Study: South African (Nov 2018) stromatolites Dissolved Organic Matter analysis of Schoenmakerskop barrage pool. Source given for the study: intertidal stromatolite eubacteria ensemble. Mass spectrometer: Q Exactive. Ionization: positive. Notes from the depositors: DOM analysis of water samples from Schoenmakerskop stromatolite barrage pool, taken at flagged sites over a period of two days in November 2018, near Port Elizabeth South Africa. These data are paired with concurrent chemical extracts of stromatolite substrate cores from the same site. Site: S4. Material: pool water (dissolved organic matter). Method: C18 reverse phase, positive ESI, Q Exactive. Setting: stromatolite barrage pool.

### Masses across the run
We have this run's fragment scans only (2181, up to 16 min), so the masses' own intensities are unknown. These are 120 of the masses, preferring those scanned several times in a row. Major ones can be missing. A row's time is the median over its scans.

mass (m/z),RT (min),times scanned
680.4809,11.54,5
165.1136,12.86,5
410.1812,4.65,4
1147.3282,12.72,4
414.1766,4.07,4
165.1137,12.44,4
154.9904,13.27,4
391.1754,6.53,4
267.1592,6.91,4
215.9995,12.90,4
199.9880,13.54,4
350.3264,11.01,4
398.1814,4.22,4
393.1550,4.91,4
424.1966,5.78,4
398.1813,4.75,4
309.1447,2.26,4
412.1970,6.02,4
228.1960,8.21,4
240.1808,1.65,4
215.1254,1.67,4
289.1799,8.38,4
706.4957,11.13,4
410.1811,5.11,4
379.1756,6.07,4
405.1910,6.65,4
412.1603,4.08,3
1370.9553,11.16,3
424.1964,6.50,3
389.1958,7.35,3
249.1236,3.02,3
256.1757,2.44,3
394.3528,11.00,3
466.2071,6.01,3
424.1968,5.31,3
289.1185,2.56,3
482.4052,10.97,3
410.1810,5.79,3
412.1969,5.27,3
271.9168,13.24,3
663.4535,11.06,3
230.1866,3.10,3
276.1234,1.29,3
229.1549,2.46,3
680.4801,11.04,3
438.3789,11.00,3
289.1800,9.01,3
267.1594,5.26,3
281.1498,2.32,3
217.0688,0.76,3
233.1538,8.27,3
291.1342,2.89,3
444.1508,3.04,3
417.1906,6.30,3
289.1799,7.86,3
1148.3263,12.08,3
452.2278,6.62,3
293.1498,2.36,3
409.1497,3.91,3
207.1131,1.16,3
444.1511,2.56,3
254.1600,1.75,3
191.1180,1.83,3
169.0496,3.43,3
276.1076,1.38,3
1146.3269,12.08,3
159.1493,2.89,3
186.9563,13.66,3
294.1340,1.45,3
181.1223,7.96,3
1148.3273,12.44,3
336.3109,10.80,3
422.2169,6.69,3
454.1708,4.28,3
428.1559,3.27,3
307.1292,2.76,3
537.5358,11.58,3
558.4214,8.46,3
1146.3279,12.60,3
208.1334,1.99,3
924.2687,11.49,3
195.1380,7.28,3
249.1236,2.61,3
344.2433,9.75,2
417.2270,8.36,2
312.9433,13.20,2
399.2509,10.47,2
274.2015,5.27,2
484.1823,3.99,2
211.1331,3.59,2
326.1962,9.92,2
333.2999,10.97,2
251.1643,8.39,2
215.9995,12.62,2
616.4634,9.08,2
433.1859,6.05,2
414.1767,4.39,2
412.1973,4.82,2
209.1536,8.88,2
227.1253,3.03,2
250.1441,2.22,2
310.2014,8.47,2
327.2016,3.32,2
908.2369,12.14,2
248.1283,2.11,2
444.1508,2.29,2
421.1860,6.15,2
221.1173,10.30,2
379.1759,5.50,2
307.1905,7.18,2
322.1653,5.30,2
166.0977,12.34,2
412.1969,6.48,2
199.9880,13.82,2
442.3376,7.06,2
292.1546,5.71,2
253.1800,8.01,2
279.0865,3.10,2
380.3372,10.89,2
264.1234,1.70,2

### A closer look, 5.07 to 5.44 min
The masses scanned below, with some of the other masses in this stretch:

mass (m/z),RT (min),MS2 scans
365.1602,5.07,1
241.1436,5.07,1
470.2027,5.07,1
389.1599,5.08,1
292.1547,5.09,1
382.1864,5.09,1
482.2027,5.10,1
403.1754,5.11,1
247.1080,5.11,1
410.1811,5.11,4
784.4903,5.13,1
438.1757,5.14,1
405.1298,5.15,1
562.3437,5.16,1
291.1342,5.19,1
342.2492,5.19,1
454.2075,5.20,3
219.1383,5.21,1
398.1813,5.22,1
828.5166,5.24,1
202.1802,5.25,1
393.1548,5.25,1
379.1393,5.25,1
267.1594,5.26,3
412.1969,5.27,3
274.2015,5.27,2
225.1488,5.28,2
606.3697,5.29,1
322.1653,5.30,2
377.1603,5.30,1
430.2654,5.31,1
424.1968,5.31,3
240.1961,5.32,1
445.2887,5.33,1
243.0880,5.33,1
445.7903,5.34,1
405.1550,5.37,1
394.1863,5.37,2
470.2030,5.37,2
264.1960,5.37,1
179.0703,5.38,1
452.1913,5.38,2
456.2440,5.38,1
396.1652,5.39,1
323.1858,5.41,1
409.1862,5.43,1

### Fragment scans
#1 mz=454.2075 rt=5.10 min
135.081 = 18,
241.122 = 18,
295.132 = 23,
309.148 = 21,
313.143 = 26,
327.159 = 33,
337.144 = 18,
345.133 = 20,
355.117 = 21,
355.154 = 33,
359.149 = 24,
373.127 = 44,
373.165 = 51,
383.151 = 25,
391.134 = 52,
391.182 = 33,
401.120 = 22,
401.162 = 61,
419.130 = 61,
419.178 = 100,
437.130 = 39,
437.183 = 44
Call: Likely formula C22H28O9 ([M+NH4]+, ion C22H32NO9+).

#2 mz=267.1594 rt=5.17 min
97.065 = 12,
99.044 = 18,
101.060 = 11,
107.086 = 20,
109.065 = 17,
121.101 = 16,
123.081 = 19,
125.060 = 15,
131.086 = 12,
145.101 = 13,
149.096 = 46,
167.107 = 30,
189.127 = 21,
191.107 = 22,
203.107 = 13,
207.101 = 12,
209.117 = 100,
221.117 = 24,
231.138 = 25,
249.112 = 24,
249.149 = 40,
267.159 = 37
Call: Ion formula C15H23O4+; adduct and structure open. Confidence 1.00.
Peak assignments: 97.065: C6H9O+ loss of C9H14O3 | 99.044: C5H7O2+ loss of C10H16O2 | 101.060: C5H9O2+ loss of C10H14O2 | 107.086: C8H11+ loss of C7H12O4 | 109.065: C7H9O+ loss of C8H14O3 | 123.081: C8H11O+ loss of C7H12O3 | 125.060: C7H9O2+ loss of C8H14O2 | 131.086: C10H11+ loss of C5H12O4 | 145.101: C11H13+ loss of C4H10O4 | 149.096: C10H13O+ loss of C5H10O3 | 167.107: C10H15O2+ loss of C5H8O2 | 189.127: C13H17O+ loss of C2H6O3 | 191.107: C12H15O2+ loss of C3H8O2 | 203.107: C13H15O2+ | 207.101: C12H15O3+ loss of C3H8O | 209.117: C12H17O3+ loss of C3H6O | 221.117: C13H17O3+ loss of C2H6O | 231.138: C15H19O2+ loss of 2 H2O | 249.149: C15H21O3+ loss of H2O | 267.159: precursor

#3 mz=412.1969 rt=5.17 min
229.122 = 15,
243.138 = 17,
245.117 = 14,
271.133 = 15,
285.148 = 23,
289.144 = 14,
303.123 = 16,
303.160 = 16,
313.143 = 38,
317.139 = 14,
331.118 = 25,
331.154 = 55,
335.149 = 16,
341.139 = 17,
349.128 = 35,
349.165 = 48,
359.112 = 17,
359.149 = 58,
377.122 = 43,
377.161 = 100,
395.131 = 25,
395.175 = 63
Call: Likely formula C20H26O8 ([M+NH4]+, ion C20H30NO8+). Confidence 0.95.
Peak assignments: 229.122: C15H17O2+ loss of C5H13NO6 | 243.138: C16H19O2+ loss of C4H11NO6 | 245.117: C15H17O3+ loss of C5H13NO5 | 271.133: C17H19O3+ | 285.148: C18H21O3+ | 289.144: C17H21O4+ loss of C3H9NO4 | 303.123: C17H19O5+ | 303.160: C18H23O4+ loss of C2H7NO4 | 313.143: C19H21O4+ | 317.139: C18H21O5+ | 331.118: C18H19O6+ | 331.154: C19H23O5+ | 335.149: C18H23O6+ loss of C2H7NO2 | 341.139: C20H21O5+ | 349.128: C18H21O7+ | 349.165: C19H25O6+ loss of CH5NO2 | 359.149: C20H23O6+ loss of 2 H2O + NH3 | 377.161: C20H25O7+ loss of H2O + NH3

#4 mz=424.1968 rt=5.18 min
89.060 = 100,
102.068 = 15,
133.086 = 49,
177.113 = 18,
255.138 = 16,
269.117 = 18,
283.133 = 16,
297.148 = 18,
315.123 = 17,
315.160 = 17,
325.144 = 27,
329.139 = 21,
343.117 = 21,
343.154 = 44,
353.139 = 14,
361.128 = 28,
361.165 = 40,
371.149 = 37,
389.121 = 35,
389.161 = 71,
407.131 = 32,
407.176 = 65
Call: Likely formula C21H26O8 ([M+NH4]+, ion C21H30NO8+). Confidence 0.93.
Peak assignments: 89.060: C4H9O2+ | 177.113: C8H17O4+ | 255.138: C17H19O2+ loss of C4H11NO6 | 283.133: C18H19O3+ | 297.148: C19H21O3+ | 315.123: C18H19O5+ | 315.160: C19H23O4+ loss of C2H7NO4 | 325.144: C20H21O4+ | 329.139: C19H21O5+ | 343.117: C19H19O6+ | 343.154: C20H23O5+ | 353.139: C21H21O5+ | 361.128: C19H21O7+ | 361.165: C20H25O6+ loss of CH5NO2 | 371.149: C21H23O6+ loss of 2 H2O + NH3 | 389.161: C21H25O7+ loss of H2O + NH3

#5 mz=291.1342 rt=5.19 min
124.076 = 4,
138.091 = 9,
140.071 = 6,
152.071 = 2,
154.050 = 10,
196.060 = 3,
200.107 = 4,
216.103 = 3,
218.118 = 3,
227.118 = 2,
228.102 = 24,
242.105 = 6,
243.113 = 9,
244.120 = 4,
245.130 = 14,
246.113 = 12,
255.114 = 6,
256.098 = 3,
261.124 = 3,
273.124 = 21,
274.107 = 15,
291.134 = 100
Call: Likely formula C15H18N2O4 ([M+H]+, ion C15H19N2O4+). Confidence 0.81.
Peak assignments: 124.076: C7H10NO+ loss of C8H9NO3 | 138.091: C8H12NO+ loss of C7H7NO3 | 140.071: C7H10NO2+ loss of C8H9NO2 | 152.071: C8H10NO2+ loss of C7H9NO2 | 154.050: C7H8NO3+ loss of C8H11NO | 196.060: C9H10NO4+ loss of C6H9N | 200.107: C13H14NO+ loss of C2H5NO3 | 218.118: C13H16NO2+ loss of C2H3NO2 | 227.118: C14H15N2O+ loss of CH2O2 + H2O | 228.102: C14H14NO2+ loss of CH5NO2 | 242.105: C14H14N2O2+• | 243.113: C14H15N2O2+ loss of CH4O2 | 244.120: C14H16N2O2+• | 246.113: C14H16NO3+ loss of CH3NO | 255.114: C15H15N2O2+ loss of 2 H2O | 256.098: C15H14NO3+ loss of H2O + NH3 | 261.124: C14H17N2O3+ loss of CH2O | 273.124: C15H17N2O3+ loss of H2O | 274.107: C15H16NO4+ loss of NH3 | 291.134: precursor

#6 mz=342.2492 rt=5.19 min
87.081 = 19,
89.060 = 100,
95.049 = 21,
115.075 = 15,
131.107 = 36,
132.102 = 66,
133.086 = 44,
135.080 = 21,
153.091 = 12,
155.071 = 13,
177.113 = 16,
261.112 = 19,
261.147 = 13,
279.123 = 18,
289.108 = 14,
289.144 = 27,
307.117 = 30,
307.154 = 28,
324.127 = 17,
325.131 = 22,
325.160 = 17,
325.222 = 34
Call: Ion formula C15H36NO7+; adduct and structure open. Confidence 0.99. Class: Organooxygen compounds.
Peak assignments: 87.081: C5H11O+ | 89.060: C4H9O2+ | 95.049: C6H7O+ | 115.075: C6H11O2+ | 131.107: C7H15O2+ | 153.091: C9H13O2+ | 155.071: C8H11O3+ | 177.113: C8H17O4+ | 325.222: C15H33O7+ loss of NH3

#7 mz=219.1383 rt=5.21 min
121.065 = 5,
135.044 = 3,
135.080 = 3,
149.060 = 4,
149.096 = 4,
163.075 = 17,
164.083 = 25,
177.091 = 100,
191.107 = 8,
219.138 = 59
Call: Ion formula C14H19O2+; adduct and structure open. Confidence 0.99.
Ranked candidates for C14H18O2 [M+H]+: 2,2,7,7-tetramethyl-3,6-dihydrofuro[3,2-g][1]benzofuran, CC1(C)Cc2ccc3c(c2O1)OC(C)(C)C3, p=0.06 | 3,8-dimethyl-2,3,4,7,8,9-hexahydropyrano[2,3-g]chromene, CC1COc2cc3c(cc2C1)OCC(C)C3, p=0.05 | 2,2-dimethyl-7-(2-methylprop-2-enoxy)-3H-1-benzofuran, C=C(C)COc1cccc2c1OC(C)(C)C2, p=0.04 | something else, p=0.85
Peak assignments: 121.065: C8H9O+ loss of C6H10O | 149.060: C9H9O2+ loss of C5H10 | 149.096: C10H13O+ loss of C4H6O | 163.075: C10H11O2+ loss of C4H8 | 164.083: C10H12O2+• | 177.091: C11H13O2+ loss of C3H6 | 191.107: C12H15O2+ loss of C2H4 | 219.138: precursor

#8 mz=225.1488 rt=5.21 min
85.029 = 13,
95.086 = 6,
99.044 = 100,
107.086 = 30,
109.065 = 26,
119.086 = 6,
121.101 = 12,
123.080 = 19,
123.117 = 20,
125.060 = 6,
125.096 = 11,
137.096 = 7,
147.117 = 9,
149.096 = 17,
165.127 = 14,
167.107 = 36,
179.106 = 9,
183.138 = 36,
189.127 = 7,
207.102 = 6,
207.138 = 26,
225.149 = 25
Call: Ion formula C13H21O3+; adduct and structure open. Confidence 1.00.
Peak assignments: 85.029: C4H5O2+ loss of C9H16O | 95.086: C7H11+ loss of C6H10O3 | 99.044: C5H7O2+ loss of C8H14O | 107.086: C8H11+ loss of C5H10O3 | 109.065: C7H9O+ loss of C6H12O2 | 119.086: C9H11+ loss of C4H10O3 | 123.080: C8H11O+ loss of C5H10O2 | 123.117: C9H15+ loss of C4H6O3 | 125.060: C7H9O2+ loss of C6H12O | 125.096: C8H13O+ loss of C5H8O2 | 137.096: C9H13O+ loss of C4H8O2 | 147.117: C11H15+ loss of C2H6O3 | 149.096: C10H13O+ loss of C3H8O2 | 165.127: C11H17O+ loss of C2H4O2 | 167.107: C10H15O2+ loss of C3H6O | 179.106: C11H15O2+ loss of C2H6O | 183.138: C11H19O2+ loss of C2H2O | 189.127: C13H17O+ loss of 2 H2O | 207.138: C13H19O2+ loss of H2O | 225.149: precursor

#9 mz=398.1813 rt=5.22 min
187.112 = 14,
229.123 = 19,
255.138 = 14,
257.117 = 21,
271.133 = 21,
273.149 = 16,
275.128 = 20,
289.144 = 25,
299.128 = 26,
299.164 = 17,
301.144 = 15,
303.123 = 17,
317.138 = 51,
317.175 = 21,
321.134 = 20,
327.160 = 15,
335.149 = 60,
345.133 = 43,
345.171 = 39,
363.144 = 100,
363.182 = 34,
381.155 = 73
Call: Likely formula C19H24O8 ([M+NH4]+, ion C19H28NO8+). Confidence 0.97.
Peak assignments: 187.112: C13H15O+ | 229.123: C15H17O2+ loss of C4H11NO6 | 255.138: C17H19O2+ | 257.117: C16H17O3+ | 271.133: C17H19O3+ | 273.149: C17H21O3+ loss of C2H7NO5 | 275.128: C16H19O4+ loss of C3H9NO4 | 289.144: C17H21O4+ loss of C2H7NO4 | 299.128: C18H19O4+ | 301.144: C18H21O4+ | 303.123: C17H19O5+ | 317.138: C18H21O5+ | 321.134: C17H21O6+ loss of C2H7NO2 | 335.149: C18H23O6+ loss of CH5NO2 | 345.133: C19H21O6+ loss of 2 H2O + NH3 | 363.144: C19H23O7+ loss of H2O + NH3 | 381.155: C19H25O8+ loss of NH3

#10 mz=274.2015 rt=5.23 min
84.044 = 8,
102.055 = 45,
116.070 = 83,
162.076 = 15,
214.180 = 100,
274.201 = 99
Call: Ion formula C14H28NO4+; adduct and structure open. Confidence 1.00. Class: Carboxylic acids and derivatives.
Peak assignments: 84.044: C4H6NO+ loss of C10H22O3 | 102.055: C4H8NO2+ loss of C10H20O2 | 116.070: C5H10NO2+ loss of C9H18O2 | 162.076: C6H12NO4+ loss of C8H16 | 214.180: C12H24NO2+ loss of C2H4O2 | 274.201: precursor

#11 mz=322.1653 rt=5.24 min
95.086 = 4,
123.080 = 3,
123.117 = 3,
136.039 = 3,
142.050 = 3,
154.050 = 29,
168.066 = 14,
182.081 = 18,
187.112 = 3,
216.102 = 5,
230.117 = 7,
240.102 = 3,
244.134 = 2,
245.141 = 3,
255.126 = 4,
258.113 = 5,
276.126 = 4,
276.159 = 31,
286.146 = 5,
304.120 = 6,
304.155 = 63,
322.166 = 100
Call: Likely formula C17H23NO5 ([M+H]+, ion C17H24NO5+). Confidence 0.96.
Peak assignments: 95.086: C7H11+ | 123.080: C8H11O+ loss of C9H13NO4 | 123.117: C9H15+ loss of C8H9NO5 | 142.050: C6H8NO3+ loss of C11H16O2 | 154.050: C7H8NO3+ loss of C10H16O2 | 168.066: C8H10NO3+ loss of C9H14O2 | 182.081: C9H12NO3+ loss of C8H12O2 | 187.112: C13H15O+ loss of C4H9NO4 | 216.102: C13H14NO2+ loss of C4H10O3 | 230.117: C14H16NO2+ loss of C3H8O3 | 240.102: C15H14NO2+ | 258.113: C15H16NO3+ | 276.159: C16H22NO3+ loss of CH2O2 | 304.155: C17H22NO4+ loss of H2O | 322.166: precursor

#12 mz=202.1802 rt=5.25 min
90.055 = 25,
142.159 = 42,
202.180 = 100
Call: Likely formula C11H23NO2 ([M+H]+, ion C11H24NO2+). Confidence 0.97. Class: Carboxylic acids and derivatives.
Peak assignments: 90.055: C3H8NO2+ loss of C8H16 | 142.159: C9H20N+ loss of C2H4O2 | 202.180: precursor

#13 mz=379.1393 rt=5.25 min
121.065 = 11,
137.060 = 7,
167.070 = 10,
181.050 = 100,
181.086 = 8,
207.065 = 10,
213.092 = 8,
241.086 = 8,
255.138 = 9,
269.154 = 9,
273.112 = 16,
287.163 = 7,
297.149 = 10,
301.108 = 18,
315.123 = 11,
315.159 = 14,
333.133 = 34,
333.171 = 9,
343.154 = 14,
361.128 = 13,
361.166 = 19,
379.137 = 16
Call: Ion formula C19H23O8+; adduct and structure open. Confidence 0.99.
Peak assignments: 121.065: C8H9O+ | 137.060: C8H9O2+ | 167.070: C9H11O3+ | 181.050: C9H9O4+ loss of C10H14O4 | 181.086: C10H13O3+ loss of C9H10O5 | 207.065: C11H11O4+ loss of C8H12O4 | 213.092: C14H13O2+ loss of C5H10O6 | 241.086: C15H13O3+ loss of C4H10O5 | 255.138: C17H19O2+ loss of C2H4O6 | 273.112: C16H17O4+ loss of C3H6O4 | 301.108: C17H17O5+ loss of C2H6O3 | 315.123: C18H19O5+ loss of CH2O2 + H2O | 333.133: C18H21O6+ loss of CH2O2 | 361.128: C19H21O7+ loss of H2O | 379.137: precursor

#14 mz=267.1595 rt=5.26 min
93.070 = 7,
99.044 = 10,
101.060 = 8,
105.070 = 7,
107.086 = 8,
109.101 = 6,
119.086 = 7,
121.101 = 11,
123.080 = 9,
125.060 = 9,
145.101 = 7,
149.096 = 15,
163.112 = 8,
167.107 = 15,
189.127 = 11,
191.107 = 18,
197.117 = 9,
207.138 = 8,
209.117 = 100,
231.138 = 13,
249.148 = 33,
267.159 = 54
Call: Ion formula C15H23O4+; adduct and structure open. Confidence 1.00.
Peak assignments: 93.070: C7H9+ loss of C8H14O4 | 99.044: C5H7O2+ loss of C10H16O2 | 101.060: C5H9O2+ loss of C10H14O2 | 105.070: C8H9+ loss of C7H14O4 | 107.086: C8H11+ loss of C7H12O4 | 109.101: C8H13+ loss of C7H10O4 | 119.086: C9H11+ loss of C6H12O4 | 123.080: C8H11O+ loss of C7H12O3 | 125.060: C7H9O2+ loss of C8H14O2 | 145.101: C11H13+ loss of C4H10O4 | 149.096: C10H13O+ loss of C5H10O3 | 163.112: C11H15O+ loss of C4H8O3 | 167.107: C10H15O2+ loss of C5H8O2 | 189.127: C13H17O+ loss of C2H6O3 | 191.107: C12H15O2+ loss of C3H8O2 | 197.117: C11H17O3+ loss of C4H6O | 207.138: C13H19O2+ loss of C2H4O2 | 209.117: C12H17O3+ loss of C3H6O | 231.138: C15H19O2+ loss of 2 H2O | 249.148: C15H21O3+ loss of H2O | 267.159: precursor

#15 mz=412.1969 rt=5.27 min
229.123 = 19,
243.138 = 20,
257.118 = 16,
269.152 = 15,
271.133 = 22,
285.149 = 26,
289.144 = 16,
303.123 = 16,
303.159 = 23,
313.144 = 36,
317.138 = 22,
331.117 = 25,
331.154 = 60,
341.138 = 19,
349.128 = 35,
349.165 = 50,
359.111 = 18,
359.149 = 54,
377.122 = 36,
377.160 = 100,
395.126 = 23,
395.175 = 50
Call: Likely formula C20H26O8 ([M+NH4]+, ion C20H30NO8+). Confidence 0.95.
Peak assignments: 229.123: C15H17O2+ loss of C5H13NO6 | 243.138: C16H19O2+ loss of C4H11NO6 | 271.133: C17H19O3+ | 285.149: C18H21O3+ | 289.144: C17H21O4+ loss of C3H9NO4 | 303.123: C17H19O5+ | 303.159: C18H23O4+ loss of C2H7NO4 | 313.144: C19H21O4+ | 317.138: C18H21O5+ | 331.117: C18H19O6+ | 331.154: C19H23O5+ | 341.138: C20H21O5+ | 349.128: C18H21O7+ | 349.165: C19H25O6+ loss of CH5NO2 | 359.149: C20H23O6+ loss of 2 H2O + NH3 | 377.160: C20H25O7+ loss of H2O + NH3

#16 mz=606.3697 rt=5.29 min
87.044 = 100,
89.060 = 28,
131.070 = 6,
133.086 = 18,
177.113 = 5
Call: Likely formula C26H52O14 ([M+NH4]+, ion C26H56NO14+). Confidence 1.00. Class: Carboxylic acids and derivatives.
Ranked candidates for C26H52O14 [M+NH4]+: CC(=O)OCCOCCOCCOCCOCCOCCOCCOCCOCCOCCOCCOCCO (in silico), p=0.23 | something else, p=0.77
Peak assignments: 87.044: C4H7O2+ | 89.060: C4H9O2+ | 131.070: C6H11O3+ | 177.113: C8H17O4+

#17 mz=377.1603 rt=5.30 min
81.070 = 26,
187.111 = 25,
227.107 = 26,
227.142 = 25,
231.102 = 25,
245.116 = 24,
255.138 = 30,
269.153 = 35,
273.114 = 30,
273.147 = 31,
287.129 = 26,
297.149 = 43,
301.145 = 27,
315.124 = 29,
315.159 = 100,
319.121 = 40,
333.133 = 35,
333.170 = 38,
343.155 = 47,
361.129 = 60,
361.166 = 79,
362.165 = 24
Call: Ion formula C20H25O7+; adduct and structure open. Confidence 0.96.
Peak assignments: 81.070: C6H9+ | 187.111: C13H15O+ loss of C7H10O6 | 227.107: C15H15O2+ loss of C5H10O5 | 227.142: C16H19O+ loss of C4H6O6 | 231.102: C14H15O3+ loss of C6H10O4 | 255.138: C17H19O2+ loss of C3H6O5 | 269.153: C18H21O2+ loss of C2H4O5 | 287.129: C17H19O4+ loss of C3H6O3 | 297.149: C19H21O3+ loss of CH4O4 | 315.159: C19H23O4+ loss of CH2O3 | 333.133: C18H21O6+ loss of C2H4O | 333.170: C19H25O5+ loss of CO2 | 361.129: C19H21O7+ loss of CH4

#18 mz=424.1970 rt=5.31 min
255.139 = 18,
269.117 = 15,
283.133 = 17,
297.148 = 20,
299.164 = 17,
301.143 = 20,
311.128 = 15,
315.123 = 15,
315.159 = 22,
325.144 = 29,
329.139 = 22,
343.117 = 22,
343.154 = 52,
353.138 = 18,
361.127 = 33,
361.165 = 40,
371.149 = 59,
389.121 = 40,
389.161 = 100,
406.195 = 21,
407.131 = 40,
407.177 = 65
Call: Likely formula C21H26O8 ([M+NH4]+, ion C21H30NO8+). Confidence 0.94.
Peak assignments: 283.133: C18H19O3+ | 297.148: C19H21O3+ | 299.164: C19H23O3+ loss of C2H7NO5 | 301.143: C18H21O4+ loss of C3H9NO4 | 311.128: C19H19O4+ | 315.123: C18H19O5+ | 315.159: C19H23O4+ loss of C2H7NO4 | 325.144: C20H21O4+ | 329.139: C19H21O5+ | 343.117: C19H19O6+ | 343.154: C20H23O5+ | 353.138: C21H21O5+ | 361.127: C19H21O7+ | 361.165: C20H25O6+ loss of CH5NO2 | 371.149: C21H23O6+ loss of 2 H2O + NH3 | 389.161: C21H25O7+ loss of H2O + NH3

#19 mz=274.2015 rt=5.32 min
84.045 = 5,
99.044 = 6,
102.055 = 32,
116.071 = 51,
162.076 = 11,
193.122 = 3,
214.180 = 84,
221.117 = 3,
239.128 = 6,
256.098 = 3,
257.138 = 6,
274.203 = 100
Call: Likely formula C14H27NO4 ([M+H]+, ion C14H28NO4+). Confidence 0.97. Class: Carboxylic acids and derivatives.
Ranked candidates for C14H27NO4 [M+H]+: 3-[2-carboxyethyl(octyl)amino]propanoic acid, CCCCCCCCN(CCC(=O)O)CCC(=O)O, p=0.36 | 3-[2-carboxyethyl(2-ethylhexyl)amino]propanoic acid, CCCCC(CC)CN(CCC(=O)O)CCC(=O)O, p=0.18 | something else, p=0.46
Peak assignments: 84.045: C4H6NO+ loss of C10H22O3 | 99.044: C5H7O2+ loss of C9H21NO2 | 102.055: C4H8NO2+ loss of C10H20O2 | 116.071: C5H10NO2+ loss of C9H18O2 | 162.076: C6H12NO4+ loss of C8H16 | 214.180: C12H24NO2+ loss of C2H4O2 | 274.203: precursor

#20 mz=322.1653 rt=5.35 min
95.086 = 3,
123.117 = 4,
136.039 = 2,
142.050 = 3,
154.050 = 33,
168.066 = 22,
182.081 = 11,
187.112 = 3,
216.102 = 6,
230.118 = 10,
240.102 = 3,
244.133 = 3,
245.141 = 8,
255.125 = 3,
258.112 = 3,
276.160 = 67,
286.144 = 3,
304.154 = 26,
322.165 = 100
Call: Likely formula C17H23NO5 ([M+H]+, ion C17H24NO5+). Confidence 0.99.
Peak assignments: 95.086: C7H11+ | 123.117: C9H15+ loss of C8H9NO5 | 142.050: C6H8NO3+ loss of C11H16O2 | 154.050: C7H8NO3+ loss of C10H16O2 | 168.066: C8H10NO3+ loss of C9H14O2 | 182.081: C9H12NO3+ loss of C8H12O2 | 187.112: C13H15O+ loss of C4H9NO4 | 216.102: C13H14NO2+ loss of C4H10O3 | 230.118: C14H16NO2+ loss of C3H8O3 | 245.141: C15H19NO2+• | 258.112: C15H16NO3+ | 276.160: C16H22NO3+ loss of CH2O2 | 286.144: C17H20NO3+ loss of 2 H2O | 304.154: C17H22NO4+ loss of H2O | 322.165: precursor

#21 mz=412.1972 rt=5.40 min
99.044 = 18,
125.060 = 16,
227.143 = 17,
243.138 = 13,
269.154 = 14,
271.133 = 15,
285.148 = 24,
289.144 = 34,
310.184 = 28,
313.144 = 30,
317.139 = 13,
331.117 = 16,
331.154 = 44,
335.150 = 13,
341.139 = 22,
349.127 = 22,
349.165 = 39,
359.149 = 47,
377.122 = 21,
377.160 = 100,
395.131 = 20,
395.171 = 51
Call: Likely formula C20H26O8 ([M+NH4]+, ion C20H30NO8+). Confidence 0.94.
Peak assignments: 99.044: C5H7O2+ | 125.060: C7H9O2+ | 227.143: C16H19O+ loss of C4H11NO7 | 243.138: C16H19O2+ loss of C4H11NO6 | 269.154: C18H21O2+ | 271.133: C17H19O3+ | 285.148: C18H21O3+ | 289.144: C17H21O4+ loss of C3H9NO4 | 313.144: C19H21O4+ | 317.139: C18H21O5+ | 331.117: C18H19O6+ | 331.154: C19H23O5+ | 335.150: C18H23O6+ loss of C2H7NO2 | 341.139: C20H21O5+ | 349.127: C18H21O7+ | 349.165: C19H25O6+ loss of CH5NO2 | 359.149: C20H23O6+ loss of 2 H2O + NH3 | 377.160: C20H25O7+ loss of H2O + NH3 | 395.171: C20H27O8+ loss of NH3

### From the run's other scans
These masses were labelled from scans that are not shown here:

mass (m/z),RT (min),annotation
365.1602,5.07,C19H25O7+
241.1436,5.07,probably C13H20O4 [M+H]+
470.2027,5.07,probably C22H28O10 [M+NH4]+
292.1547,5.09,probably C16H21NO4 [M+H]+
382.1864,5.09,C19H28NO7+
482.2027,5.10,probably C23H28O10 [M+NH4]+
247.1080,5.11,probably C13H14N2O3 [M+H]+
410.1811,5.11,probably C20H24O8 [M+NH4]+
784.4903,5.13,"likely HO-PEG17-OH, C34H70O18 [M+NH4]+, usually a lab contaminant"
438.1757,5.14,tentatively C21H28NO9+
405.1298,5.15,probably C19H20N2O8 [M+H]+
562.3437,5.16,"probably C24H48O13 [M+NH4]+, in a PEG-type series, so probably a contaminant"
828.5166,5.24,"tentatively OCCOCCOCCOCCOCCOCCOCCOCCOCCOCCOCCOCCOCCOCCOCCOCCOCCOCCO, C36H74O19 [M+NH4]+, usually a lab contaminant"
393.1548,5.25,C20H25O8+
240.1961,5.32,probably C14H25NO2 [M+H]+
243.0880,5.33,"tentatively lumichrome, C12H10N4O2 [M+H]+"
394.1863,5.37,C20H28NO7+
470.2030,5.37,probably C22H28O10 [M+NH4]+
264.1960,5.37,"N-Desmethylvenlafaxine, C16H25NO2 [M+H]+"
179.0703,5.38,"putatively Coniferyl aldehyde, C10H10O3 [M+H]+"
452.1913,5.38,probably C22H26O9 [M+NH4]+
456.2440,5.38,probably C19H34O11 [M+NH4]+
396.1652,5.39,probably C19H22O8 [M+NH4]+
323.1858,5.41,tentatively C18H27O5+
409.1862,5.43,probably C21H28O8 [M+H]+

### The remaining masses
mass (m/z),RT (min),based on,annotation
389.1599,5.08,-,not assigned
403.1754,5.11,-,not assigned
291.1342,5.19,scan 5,probably C15H18N2O4 [M+H]+
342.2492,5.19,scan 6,C15H36NO7+
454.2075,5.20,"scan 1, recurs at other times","probably C22H28O9 [M+NH4]+ (perhaps background, or a peak's tail)"
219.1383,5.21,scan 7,C14H19O2+
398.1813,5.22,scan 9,probably C19H24O8 [M+NH4]+
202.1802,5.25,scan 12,probably C11H23NO2 [M+H]+
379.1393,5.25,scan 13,C19H23O8+
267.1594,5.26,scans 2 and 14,C15H23O4+
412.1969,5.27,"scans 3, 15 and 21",probably C20H26O8 [M+NH4]+
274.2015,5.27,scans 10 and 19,probably C14H27NO4 [M+H]+
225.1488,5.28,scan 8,C13H21O3+
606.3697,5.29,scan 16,"probably C26H52O14 [M+NH4]+, in a PEG-type series, so probably a contaminant"
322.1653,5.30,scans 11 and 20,probably C17H23NO5 [M+H]+
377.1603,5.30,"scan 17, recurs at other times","C20H25O7+ (perhaps background, or a peak's tail)"
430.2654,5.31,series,"likely a PEG-type polymer or detergent, in a series 44.026 Da apart in neutral mass"
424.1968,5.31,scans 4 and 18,probably C21H26O8 [M+NH4]+
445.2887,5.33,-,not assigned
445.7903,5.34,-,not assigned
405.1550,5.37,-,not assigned